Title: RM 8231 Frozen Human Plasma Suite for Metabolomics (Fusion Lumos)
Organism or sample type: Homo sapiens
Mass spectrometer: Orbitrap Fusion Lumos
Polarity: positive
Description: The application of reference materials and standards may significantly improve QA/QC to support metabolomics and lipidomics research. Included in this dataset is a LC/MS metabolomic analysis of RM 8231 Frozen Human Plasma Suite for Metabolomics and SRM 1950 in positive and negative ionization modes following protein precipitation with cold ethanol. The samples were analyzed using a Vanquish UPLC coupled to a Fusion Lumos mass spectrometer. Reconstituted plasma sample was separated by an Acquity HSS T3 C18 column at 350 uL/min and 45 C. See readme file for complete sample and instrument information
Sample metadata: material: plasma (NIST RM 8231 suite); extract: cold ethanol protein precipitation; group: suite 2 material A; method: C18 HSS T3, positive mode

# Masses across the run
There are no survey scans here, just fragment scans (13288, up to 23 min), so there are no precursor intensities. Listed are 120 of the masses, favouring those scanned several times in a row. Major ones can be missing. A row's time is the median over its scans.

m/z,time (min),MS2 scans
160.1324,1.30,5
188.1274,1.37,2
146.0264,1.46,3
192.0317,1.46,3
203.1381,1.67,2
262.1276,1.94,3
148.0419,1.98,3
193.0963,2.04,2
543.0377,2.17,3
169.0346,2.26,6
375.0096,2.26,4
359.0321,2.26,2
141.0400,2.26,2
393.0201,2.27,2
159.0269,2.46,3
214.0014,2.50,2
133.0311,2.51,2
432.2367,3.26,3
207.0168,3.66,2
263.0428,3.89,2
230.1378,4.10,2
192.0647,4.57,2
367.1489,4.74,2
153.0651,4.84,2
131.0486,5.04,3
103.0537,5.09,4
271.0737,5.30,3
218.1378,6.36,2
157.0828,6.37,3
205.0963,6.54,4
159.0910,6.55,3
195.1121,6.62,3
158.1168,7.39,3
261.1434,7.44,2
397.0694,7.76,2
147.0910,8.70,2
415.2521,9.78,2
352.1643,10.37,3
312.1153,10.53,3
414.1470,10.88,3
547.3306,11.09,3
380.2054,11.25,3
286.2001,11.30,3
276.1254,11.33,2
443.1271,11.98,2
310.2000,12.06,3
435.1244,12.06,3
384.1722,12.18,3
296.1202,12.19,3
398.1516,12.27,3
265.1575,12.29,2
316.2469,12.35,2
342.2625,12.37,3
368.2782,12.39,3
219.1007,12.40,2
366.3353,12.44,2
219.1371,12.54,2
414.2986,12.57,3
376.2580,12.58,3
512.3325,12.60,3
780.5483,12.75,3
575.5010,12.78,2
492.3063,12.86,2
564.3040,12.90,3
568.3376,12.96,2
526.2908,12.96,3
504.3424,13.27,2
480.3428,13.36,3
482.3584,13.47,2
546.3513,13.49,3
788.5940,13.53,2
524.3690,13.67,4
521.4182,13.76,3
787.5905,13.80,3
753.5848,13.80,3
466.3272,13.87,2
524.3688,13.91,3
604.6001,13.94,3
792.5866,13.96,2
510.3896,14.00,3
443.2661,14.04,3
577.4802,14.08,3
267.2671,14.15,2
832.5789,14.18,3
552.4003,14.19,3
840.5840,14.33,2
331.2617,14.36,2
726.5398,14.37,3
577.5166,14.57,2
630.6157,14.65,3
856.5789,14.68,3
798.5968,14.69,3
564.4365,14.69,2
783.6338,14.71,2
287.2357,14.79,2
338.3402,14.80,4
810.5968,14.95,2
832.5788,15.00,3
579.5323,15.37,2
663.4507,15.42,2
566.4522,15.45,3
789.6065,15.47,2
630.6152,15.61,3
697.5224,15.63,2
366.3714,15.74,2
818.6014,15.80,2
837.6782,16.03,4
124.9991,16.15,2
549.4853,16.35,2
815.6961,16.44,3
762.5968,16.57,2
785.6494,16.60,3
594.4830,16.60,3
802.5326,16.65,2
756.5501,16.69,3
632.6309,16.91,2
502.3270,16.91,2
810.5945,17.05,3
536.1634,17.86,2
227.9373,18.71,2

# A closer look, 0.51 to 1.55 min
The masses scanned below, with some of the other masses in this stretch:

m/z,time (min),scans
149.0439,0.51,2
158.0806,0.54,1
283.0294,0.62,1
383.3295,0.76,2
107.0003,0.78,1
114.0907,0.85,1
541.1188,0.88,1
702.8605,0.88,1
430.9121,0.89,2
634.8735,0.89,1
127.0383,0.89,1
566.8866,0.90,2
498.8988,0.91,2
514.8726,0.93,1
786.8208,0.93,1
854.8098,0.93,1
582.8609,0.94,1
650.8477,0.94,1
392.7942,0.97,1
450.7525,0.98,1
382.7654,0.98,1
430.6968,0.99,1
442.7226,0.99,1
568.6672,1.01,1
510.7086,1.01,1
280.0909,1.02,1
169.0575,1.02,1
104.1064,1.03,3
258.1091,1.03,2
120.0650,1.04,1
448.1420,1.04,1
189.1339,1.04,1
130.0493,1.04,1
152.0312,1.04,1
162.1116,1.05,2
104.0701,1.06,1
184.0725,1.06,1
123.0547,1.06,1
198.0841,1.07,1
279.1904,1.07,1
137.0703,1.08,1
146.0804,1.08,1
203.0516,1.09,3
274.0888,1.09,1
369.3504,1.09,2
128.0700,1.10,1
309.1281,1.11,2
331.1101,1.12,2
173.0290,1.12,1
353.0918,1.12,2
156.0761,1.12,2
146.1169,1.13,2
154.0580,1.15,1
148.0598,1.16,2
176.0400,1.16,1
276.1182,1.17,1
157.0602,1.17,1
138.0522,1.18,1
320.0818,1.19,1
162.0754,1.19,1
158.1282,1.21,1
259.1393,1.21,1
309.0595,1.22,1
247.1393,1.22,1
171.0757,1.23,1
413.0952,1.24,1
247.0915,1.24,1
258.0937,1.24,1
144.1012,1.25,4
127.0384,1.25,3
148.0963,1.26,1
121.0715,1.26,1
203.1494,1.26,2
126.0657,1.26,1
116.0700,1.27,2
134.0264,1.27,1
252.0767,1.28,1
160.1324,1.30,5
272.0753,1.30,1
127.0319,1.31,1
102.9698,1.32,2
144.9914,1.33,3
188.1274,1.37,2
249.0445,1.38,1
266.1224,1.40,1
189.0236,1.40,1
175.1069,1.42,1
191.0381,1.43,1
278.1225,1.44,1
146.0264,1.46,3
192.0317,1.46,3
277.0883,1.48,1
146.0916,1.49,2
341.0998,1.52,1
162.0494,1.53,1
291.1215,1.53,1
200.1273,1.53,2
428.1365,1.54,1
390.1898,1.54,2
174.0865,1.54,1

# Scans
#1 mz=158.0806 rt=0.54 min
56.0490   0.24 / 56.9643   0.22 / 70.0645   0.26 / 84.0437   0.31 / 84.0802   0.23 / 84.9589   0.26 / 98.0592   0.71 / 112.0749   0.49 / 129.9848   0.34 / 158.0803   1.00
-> Losses from the precursor: CH2O2 to 112.0749, C2H4O2 to 98.0592, C2H2O3 to 84.0802. Best ion formula, uncertain: C7H12NO3+.
Ranked candidates for C7H11NO3 [M+H]+:
N-acetylproline, CC(=O)N1CCCC1C(=O)O, p=0.20
something else, p=0.80

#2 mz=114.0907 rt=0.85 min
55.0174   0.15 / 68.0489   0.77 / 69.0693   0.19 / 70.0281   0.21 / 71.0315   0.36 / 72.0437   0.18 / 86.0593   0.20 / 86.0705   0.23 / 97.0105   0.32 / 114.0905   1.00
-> The ion is C6H12NO+.
Ranked candidates for C6H11NO [M+H]+:
Caprolactam, OC1=NCCCCC1, p=0.32
2-imino-4-methylpentanal, CC(C)CC(=N)C=O, p=0.05
2-iminohexanal, CCCCC(=N)C=O, p=0.05
something else, p=0.58

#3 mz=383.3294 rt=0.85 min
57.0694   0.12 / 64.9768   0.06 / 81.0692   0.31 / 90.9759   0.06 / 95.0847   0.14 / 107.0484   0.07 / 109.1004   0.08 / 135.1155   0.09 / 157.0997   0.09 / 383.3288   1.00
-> The ion is C27H43O+. Likely class: Steroids and steroid derivatives.

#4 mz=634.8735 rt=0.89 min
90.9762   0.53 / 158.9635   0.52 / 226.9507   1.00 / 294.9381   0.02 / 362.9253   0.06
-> Likely salt cluster ion.

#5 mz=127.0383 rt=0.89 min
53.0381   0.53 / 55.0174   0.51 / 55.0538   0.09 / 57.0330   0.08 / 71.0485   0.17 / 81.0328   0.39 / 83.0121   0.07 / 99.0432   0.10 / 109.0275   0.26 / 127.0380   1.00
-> Peaks explained: 109.0275 C6H5O2+, 81.0328 C5H5O+, 55.0174 C3H3O+, 53.0381 C4H5+. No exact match. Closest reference: Monomethyl glutaric acid, COC(=O)CCCC(=O)O ([M+H-H2O]+ 129.0546), shifted by -2.0157 (-H2). 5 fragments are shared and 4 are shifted. Ion formula C6H7O3+. Treat the relationship as a lead only.

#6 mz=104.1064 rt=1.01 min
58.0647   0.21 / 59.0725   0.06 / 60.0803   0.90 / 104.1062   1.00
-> The ion is C5H14NO+. Likely class: Organonitrogen compounds. May be an in-source fragment.

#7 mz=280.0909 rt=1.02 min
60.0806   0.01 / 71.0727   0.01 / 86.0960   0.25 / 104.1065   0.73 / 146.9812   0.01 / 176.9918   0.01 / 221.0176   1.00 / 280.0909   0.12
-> The precursor loses C3H9N (trimethylamine) to 221.0176. Characteristic ions: 104.1065 choline, 60.0806 protonated trimethylamine. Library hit: Glycero-3-phosphocholine; C8H20NO6P; [M+Na]+; C[N+](C)(C)CCOP(=O)([O-])OCC(O)CO. Regioisomers cannot be ruled out by MS2.

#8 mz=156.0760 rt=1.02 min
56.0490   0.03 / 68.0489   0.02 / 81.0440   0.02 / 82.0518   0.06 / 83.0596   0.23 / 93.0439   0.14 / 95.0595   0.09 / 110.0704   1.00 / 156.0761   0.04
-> Neutral losses: CH2O2 (formic acid (or H2O + CO)) to 110.0704. Marker ions: 110.0704 histidine immonium. Neutral formula C6H9N3O2 ([M+H]+); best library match histidine, SMILES NC(Cc1cnc[nH]1)C(=O)O. No standard was run, so an isomer is possible.

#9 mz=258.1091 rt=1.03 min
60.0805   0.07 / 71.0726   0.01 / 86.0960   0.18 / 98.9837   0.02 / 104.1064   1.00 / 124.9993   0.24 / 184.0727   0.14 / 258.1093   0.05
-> Comes out with scan 7, and together they fit one molecule, C8H20NO6P, as [M+Na]+ there and [M+H]+ here. So this ion is probably C8H21NO6P+.

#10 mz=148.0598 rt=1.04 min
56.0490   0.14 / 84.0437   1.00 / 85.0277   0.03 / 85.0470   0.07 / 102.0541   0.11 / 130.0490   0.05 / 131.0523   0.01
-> Neutral formula C5H9NO4 ([M+H]+); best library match glutamic acid, SMILES O=C(O)CCC(N)C(=O)O.

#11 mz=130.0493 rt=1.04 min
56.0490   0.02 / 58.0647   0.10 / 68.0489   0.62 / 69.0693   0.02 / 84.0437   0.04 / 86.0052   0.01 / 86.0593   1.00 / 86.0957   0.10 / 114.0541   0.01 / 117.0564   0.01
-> The ion is C5H8NO3+.

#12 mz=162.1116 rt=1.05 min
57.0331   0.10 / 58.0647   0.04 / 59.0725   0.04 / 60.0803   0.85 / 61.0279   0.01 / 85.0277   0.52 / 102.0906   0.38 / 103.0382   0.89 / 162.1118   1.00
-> Fragment formulas: 103.0382 C4H7O3+, 102.0906 C5H12NO+, 85.0277 C4H5O2+, 60.0803 C3H10N+. The ion is C7H16NO3+.

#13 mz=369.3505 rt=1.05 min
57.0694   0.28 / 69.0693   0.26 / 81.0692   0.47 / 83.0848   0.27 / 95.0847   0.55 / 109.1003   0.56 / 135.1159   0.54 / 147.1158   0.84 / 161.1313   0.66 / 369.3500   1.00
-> Peaks explained: 161.1313 C12H17+, 147.1158 C11H15+, 135.1159 C10H15+, 109.1003 C8H13+, 95.0847 C7H11+, 81.0692 C6H9+. The ion is C27H45+.

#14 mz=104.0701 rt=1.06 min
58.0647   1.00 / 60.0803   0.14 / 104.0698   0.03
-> Assigned product ions: 60.0803 C3H10N+, 58.0647 C3H8N+. Ion C4H10NO2+, likely [M+H]+ of C4H9NO2; structure open.
Ranked candidates for C4H9NO2 [M+H]+:
2-aminobutyric acid, CCC(N)C(=O)O, p=0.28
Dimethylglycine, CN(C)CC(=O)O, p=0.04
N-Ethylglycine, CCNCC(=O)O, p=0.03
something else, p=0.65

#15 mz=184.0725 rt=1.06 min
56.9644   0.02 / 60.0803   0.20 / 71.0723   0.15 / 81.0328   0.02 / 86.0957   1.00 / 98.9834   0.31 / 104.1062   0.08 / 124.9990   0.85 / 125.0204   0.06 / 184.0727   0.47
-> The ion is C7H15KNO2+. Another ion of the same compound would help confirm this.

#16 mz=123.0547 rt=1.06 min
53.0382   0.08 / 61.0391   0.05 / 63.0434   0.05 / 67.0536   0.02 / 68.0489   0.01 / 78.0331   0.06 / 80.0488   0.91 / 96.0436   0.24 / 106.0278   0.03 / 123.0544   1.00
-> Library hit: Nicotinamide; C6H6N2O; [M+H]+; NC(=O)c1cccnc1.

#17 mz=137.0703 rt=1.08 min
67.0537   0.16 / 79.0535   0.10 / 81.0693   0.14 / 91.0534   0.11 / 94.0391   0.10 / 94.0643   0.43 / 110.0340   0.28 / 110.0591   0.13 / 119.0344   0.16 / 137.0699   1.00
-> The ion is C7H9N2O+.

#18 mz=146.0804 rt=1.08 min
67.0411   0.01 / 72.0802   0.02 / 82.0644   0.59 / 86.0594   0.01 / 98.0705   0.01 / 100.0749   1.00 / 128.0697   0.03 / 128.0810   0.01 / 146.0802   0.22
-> The ion is C6H12NO3+.

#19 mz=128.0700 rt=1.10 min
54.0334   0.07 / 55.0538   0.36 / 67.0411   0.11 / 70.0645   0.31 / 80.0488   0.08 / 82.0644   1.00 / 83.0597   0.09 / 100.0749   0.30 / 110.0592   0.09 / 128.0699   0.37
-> The ion is C6H10NO2+.

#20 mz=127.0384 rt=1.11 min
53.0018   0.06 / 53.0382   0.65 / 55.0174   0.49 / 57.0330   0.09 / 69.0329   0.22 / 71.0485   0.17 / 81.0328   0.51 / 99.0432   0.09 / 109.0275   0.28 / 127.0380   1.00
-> Fragment formulas: 109.0275 C6H5O2+, 81.0328 C5H5O+, 71.0485 C4H7O+, 69.0329 C4H5O+, 55.0174 C3H3O+, 53.0382 C4H5+. The ion is C6H7O3+.

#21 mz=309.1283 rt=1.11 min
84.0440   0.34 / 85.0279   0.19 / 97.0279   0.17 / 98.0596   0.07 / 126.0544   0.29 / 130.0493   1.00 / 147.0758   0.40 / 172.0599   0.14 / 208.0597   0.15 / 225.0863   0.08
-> Ion C11H21N2O8+, likely [M+H]+ of C11H20N2O8; structure open.
Ranked candidates for C11H20N2O8 [M+H]+:
NC(=O)CCC(NCC1(O)OCC(O)C(O)C1O)C(=O)O, p=0.12
NC(=O)CCC(NCC(=O)C(O)C(O)C(O)CO)C(=O)O, p=0.10
NC(=O)CCC(NC(C=O)C(O)C(O)C(O)CO)C(=O)O (in silico), p=0.09
NC(=O)CCC(NC1OC(CO)C(O)C(O)C1O)C(=O)O, p=0.05
something else, p=0.64

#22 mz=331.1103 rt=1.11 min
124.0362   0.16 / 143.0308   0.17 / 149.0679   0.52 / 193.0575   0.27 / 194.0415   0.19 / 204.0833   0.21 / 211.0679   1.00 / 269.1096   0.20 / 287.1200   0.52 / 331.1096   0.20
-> Elutes with scan 21, and the two masses fit one molecule, C11H20N2O8, as [M+H]+ there and [M+Na]+ here. That would make the ion C11H20N2NaO8+.
Ranked candidates for C11H20N2O8 [M+Na]+:
NC(=O)CCC(NC(C=O)C(O)C(O)C(O)CO)C(=O)O (in silico), p=0.18
something else, p=0.82

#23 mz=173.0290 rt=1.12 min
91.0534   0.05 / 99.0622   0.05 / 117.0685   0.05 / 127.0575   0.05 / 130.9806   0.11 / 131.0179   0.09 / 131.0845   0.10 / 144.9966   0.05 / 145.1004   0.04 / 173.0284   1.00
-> Losses from the precursor: C2H4 to 144.9966, C2H2O to 131.0179, C3H6 to 130.9806.

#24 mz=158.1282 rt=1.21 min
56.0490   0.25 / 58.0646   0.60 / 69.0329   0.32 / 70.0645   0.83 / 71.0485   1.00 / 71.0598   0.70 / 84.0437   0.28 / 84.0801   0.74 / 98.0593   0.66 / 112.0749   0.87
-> The ion is C7H16N3O+. May be an in-source fragment.

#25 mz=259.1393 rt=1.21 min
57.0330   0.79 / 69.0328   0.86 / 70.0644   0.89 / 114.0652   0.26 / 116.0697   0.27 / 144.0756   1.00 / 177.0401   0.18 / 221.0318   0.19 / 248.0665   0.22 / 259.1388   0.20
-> Low-mass fragments fit 144.0756 C5H10N3O2+, 116.0697 C5H10NO2+, 70.0644 C4H8N+, 69.0328 C4H5O+, 57.0330 C3H5O+. Ranked ion formulas (unconfirmed): C10H19N4O4+ 0.19.

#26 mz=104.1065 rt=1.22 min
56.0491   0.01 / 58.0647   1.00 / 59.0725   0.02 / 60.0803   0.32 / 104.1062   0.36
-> Losses from the precursor: C2H6O to 58.0647. Tentatively Choline, C[N+](C)(C)CCO or a related isomer (C5H14NO, [M]+).
Ranked candidates for C5H14NO [M]+:
Choline, C[N+](C)(C)CCO, p=0.23
something else, p=0.77

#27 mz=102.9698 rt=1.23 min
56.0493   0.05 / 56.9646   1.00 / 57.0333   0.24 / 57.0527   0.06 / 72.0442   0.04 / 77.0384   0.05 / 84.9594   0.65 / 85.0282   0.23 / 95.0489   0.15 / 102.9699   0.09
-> Probably not a sample metabolite as such: calcium adduct ion, CaCH3O3+.

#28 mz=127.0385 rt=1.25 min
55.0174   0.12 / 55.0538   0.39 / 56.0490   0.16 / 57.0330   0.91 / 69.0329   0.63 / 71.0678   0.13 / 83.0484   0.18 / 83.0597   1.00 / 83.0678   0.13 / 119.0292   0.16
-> Losses from the precursor: CO2 to 83.0484. The ion is C6H7O3+.

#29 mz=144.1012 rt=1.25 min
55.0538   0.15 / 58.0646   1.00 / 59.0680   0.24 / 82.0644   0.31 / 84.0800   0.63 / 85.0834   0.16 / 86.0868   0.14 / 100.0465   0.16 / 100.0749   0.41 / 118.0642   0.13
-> Losses from the precursor: C2H4O2 to 84.0800. The ion is C7H14NO2+. A better scan would help confirm this.

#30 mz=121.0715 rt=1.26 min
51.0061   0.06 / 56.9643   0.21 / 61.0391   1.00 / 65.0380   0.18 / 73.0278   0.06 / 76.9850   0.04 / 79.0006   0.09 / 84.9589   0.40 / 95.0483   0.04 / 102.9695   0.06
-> The ion is C2H9N4O2+.

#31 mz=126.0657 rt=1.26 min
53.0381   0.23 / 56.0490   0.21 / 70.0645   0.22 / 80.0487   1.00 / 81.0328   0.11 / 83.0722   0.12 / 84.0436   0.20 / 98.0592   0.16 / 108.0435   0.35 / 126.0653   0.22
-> Ion C5H8N3O+, likely [M+H]+ of C5H7N3O; structure open.

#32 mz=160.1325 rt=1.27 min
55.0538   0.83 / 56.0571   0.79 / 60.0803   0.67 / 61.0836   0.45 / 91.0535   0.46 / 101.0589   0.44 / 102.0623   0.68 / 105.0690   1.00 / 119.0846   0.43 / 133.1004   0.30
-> Losses from the precursor: C3H9N to 101.0589. The ion is C8H18NO2+. Some main peaks are unassigned, so the spectrum may be mixed.

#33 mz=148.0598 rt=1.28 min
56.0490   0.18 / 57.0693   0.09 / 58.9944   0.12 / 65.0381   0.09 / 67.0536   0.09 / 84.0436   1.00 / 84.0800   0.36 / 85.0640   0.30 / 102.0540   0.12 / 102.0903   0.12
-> The ion is C5H10NO4+. Likely class: Carboxylic acids and derivatives.

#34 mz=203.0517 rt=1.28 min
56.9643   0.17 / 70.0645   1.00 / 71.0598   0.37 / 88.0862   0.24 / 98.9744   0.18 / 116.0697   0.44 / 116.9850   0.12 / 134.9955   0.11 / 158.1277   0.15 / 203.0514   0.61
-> Low-mass fragments fit 71.0598 C3H7N2+.

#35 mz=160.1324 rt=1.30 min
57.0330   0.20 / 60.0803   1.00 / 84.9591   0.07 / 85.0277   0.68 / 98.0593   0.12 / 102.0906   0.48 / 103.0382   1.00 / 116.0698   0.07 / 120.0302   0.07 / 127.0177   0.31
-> The ion is C8H18NO2+.
Ranked candidates for C8H18NO2 [M]+:
2,4-dihydroxypent-4-enyl(trimethyl)azanium, C=C(O)CC(O)C[N+](C)(C)C, p=0.14
something else, p=0.86

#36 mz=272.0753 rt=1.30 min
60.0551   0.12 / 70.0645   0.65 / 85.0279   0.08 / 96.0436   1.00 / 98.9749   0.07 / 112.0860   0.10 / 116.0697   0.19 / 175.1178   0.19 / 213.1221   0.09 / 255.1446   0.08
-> The ion is C11H14NO7+.
Ranked candidates:
3-hydroxypyridine glucuronide, O=C(O)C1OC(Oc2cccnc2)C(O)C(O)C1O as [M+H]+, p=0.28
Pyridine N-oxide glucuronide, O=C(O)C1OC(O[n+]2ccccc2)C(O)C(O)C1O as [M]+, p=0.08
something else, p=0.64

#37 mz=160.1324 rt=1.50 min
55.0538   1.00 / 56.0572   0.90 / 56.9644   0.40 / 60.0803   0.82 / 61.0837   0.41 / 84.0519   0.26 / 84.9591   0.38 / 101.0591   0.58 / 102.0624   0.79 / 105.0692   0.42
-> Losses from the precursor: C3H9N to 101.0591. The ion is C8H18NO2+. Some main peaks are unassigned, so the spectrum may be mixed.

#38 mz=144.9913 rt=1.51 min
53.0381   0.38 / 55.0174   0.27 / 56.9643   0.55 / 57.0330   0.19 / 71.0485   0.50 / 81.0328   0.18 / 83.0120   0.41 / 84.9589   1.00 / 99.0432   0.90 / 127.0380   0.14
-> Low-mass fragments fit 83.0120 C4H3O2+.

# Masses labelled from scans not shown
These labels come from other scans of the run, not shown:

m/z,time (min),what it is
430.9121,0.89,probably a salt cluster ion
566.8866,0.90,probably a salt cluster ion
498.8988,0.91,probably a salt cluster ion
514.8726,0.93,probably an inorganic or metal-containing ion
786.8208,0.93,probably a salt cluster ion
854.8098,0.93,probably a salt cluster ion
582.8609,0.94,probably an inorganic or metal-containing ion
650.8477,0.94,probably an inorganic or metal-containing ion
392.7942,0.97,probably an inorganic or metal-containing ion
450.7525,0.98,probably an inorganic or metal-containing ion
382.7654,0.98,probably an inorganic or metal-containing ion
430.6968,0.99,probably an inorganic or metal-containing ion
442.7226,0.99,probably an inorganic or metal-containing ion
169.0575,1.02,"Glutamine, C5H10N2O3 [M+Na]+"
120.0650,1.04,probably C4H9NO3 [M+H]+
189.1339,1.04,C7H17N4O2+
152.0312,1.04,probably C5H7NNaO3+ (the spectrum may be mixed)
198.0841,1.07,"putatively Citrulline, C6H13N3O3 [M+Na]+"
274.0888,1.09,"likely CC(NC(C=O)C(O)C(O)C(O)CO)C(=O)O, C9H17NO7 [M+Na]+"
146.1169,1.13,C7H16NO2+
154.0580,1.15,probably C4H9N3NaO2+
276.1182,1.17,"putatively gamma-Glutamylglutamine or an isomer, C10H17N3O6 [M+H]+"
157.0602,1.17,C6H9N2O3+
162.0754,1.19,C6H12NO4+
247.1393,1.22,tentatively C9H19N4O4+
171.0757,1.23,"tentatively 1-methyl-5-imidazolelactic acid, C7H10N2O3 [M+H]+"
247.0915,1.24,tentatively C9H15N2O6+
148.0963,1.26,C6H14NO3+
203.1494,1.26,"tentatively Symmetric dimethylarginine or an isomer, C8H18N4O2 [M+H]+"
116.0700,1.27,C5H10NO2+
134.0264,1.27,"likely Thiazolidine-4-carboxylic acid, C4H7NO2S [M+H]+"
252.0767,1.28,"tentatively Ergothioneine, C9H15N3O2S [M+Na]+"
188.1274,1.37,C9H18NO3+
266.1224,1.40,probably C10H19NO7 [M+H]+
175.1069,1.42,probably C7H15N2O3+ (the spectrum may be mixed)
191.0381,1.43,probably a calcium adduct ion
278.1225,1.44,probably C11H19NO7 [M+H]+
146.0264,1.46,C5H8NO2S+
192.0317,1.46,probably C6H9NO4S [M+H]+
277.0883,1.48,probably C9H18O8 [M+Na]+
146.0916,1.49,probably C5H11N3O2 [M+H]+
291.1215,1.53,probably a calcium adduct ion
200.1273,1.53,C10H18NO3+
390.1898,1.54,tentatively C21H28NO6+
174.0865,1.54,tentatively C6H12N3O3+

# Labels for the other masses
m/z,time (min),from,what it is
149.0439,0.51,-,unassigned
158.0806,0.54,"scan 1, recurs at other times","tentatively C7H12NO3+ (perhaps background, or a peak's tail)"
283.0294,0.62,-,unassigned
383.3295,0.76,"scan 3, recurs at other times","C27H43O+ (perhaps background, or a peak's tail)"
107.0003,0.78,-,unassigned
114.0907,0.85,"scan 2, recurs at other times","C6H12NO+ (perhaps background, or a peak's tail)"
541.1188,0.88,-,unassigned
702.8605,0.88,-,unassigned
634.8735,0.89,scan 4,probably a salt cluster ion
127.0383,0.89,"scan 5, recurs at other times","C6H7O3+ (perhaps background, or a peak's tail)"
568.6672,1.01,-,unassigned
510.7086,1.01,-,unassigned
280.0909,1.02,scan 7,"putatively Glycero-3-phosphocholine, C8H20NO6P [M+Na]+"
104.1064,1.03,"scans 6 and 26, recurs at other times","tentatively Choline or an isomer, C5H14NO [M]+ (perhaps background, or a peak's tail)"
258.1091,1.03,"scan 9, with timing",probably [M+H]+ of the molecule that gives 280.0909 (putatively Glycero-3-phosphocholine)
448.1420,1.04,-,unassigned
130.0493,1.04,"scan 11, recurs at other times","C5H8NO3+ (perhaps background, or a peak's tail)"
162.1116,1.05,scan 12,C7H16NO3+
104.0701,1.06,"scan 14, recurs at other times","probably C4H9NO2 [M+H]+ (perhaps background, or a peak's tail)"
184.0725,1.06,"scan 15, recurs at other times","probably C7H15KNO2+ (perhaps background, or a peak's tail)"
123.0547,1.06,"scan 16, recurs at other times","putatively Nicotinamide, C6H6N2O [M+H]+ (perhaps background, or a peak's tail)"
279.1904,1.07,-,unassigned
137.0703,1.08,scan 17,C7H9N2O+
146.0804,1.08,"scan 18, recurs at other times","C6H12NO3+ (perhaps background, or a peak's tail)"
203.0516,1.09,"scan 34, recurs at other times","unassigned (perhaps background, or a peak's tail)"
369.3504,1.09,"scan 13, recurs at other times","C27H45+ (perhaps background, or a peak's tail)"
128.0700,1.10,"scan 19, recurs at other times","C6H10NO2+ (perhaps background, or a peak's tail)"
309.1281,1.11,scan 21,probably C11H20N2O8 [M+H]+
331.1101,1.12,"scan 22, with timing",probably [M+Na]+ of the molecule that gives 309.1281 (C11H20N2O8)
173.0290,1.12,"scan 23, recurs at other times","unassigned (perhaps background, or a peak's tail)"
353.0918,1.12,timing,probably [M+2Na-H]+ of the molecule that gives 309.1281 (C11H20N2O8)
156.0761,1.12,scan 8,"putatively histidine, C6H9N3O2 [M+H]+"
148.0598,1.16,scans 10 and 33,"putatively glutamic acid, C5H9NO4 [M+H]+"
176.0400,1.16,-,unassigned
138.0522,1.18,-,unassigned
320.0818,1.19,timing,probably [M+2Na-H]+ of the molecule that gives 276.1182 (putatively gamma-Glutamylglutamine or an isomer)
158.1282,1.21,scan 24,C7H16N3O+
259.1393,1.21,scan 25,unassigned
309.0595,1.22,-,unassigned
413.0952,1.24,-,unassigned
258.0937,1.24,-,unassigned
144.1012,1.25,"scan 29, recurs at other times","probably C7H14NO2+ (perhaps background, or a peak's tail)"
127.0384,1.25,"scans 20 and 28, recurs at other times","C6H7O3+ (perhaps background, or a peak's tail)"
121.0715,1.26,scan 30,C2H9N4O2+
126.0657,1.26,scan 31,probably C5H7N3O [M+H]+
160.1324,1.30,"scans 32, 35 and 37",probably C8H18NO2+ (the spectrum may be mixed)
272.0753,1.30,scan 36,C11H14NO7+
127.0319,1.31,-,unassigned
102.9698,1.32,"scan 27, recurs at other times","probably a calcium adduct ion (perhaps background, or a peak's tail)"
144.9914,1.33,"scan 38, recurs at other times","unassigned (perhaps background, or a peak's tail)"
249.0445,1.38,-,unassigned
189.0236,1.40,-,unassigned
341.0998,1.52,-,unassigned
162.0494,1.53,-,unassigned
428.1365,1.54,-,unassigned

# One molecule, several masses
- At 1.02 min, 2 masses probably come from one molecule, putatively Glycero-3-phosphocholine (C8H20NO6P): 280.0909 [M+Na]+ and 258.1091 [M+H]+.
- At 1.11 min, 3 masses probably come from one molecule, C11H20N2O8: 309.1281 [M+H]+, 331.1101 [M+Na]+ and 353.0918 [M+2Na-H]+.
- At 1.17 min, 2 masses probably come from one molecule, putatively gamma-Glutamylglutamine or an isomer (C10H17N3O6): 276.1182 [M+H]+ and 320.0818 [M+2Na-H]+.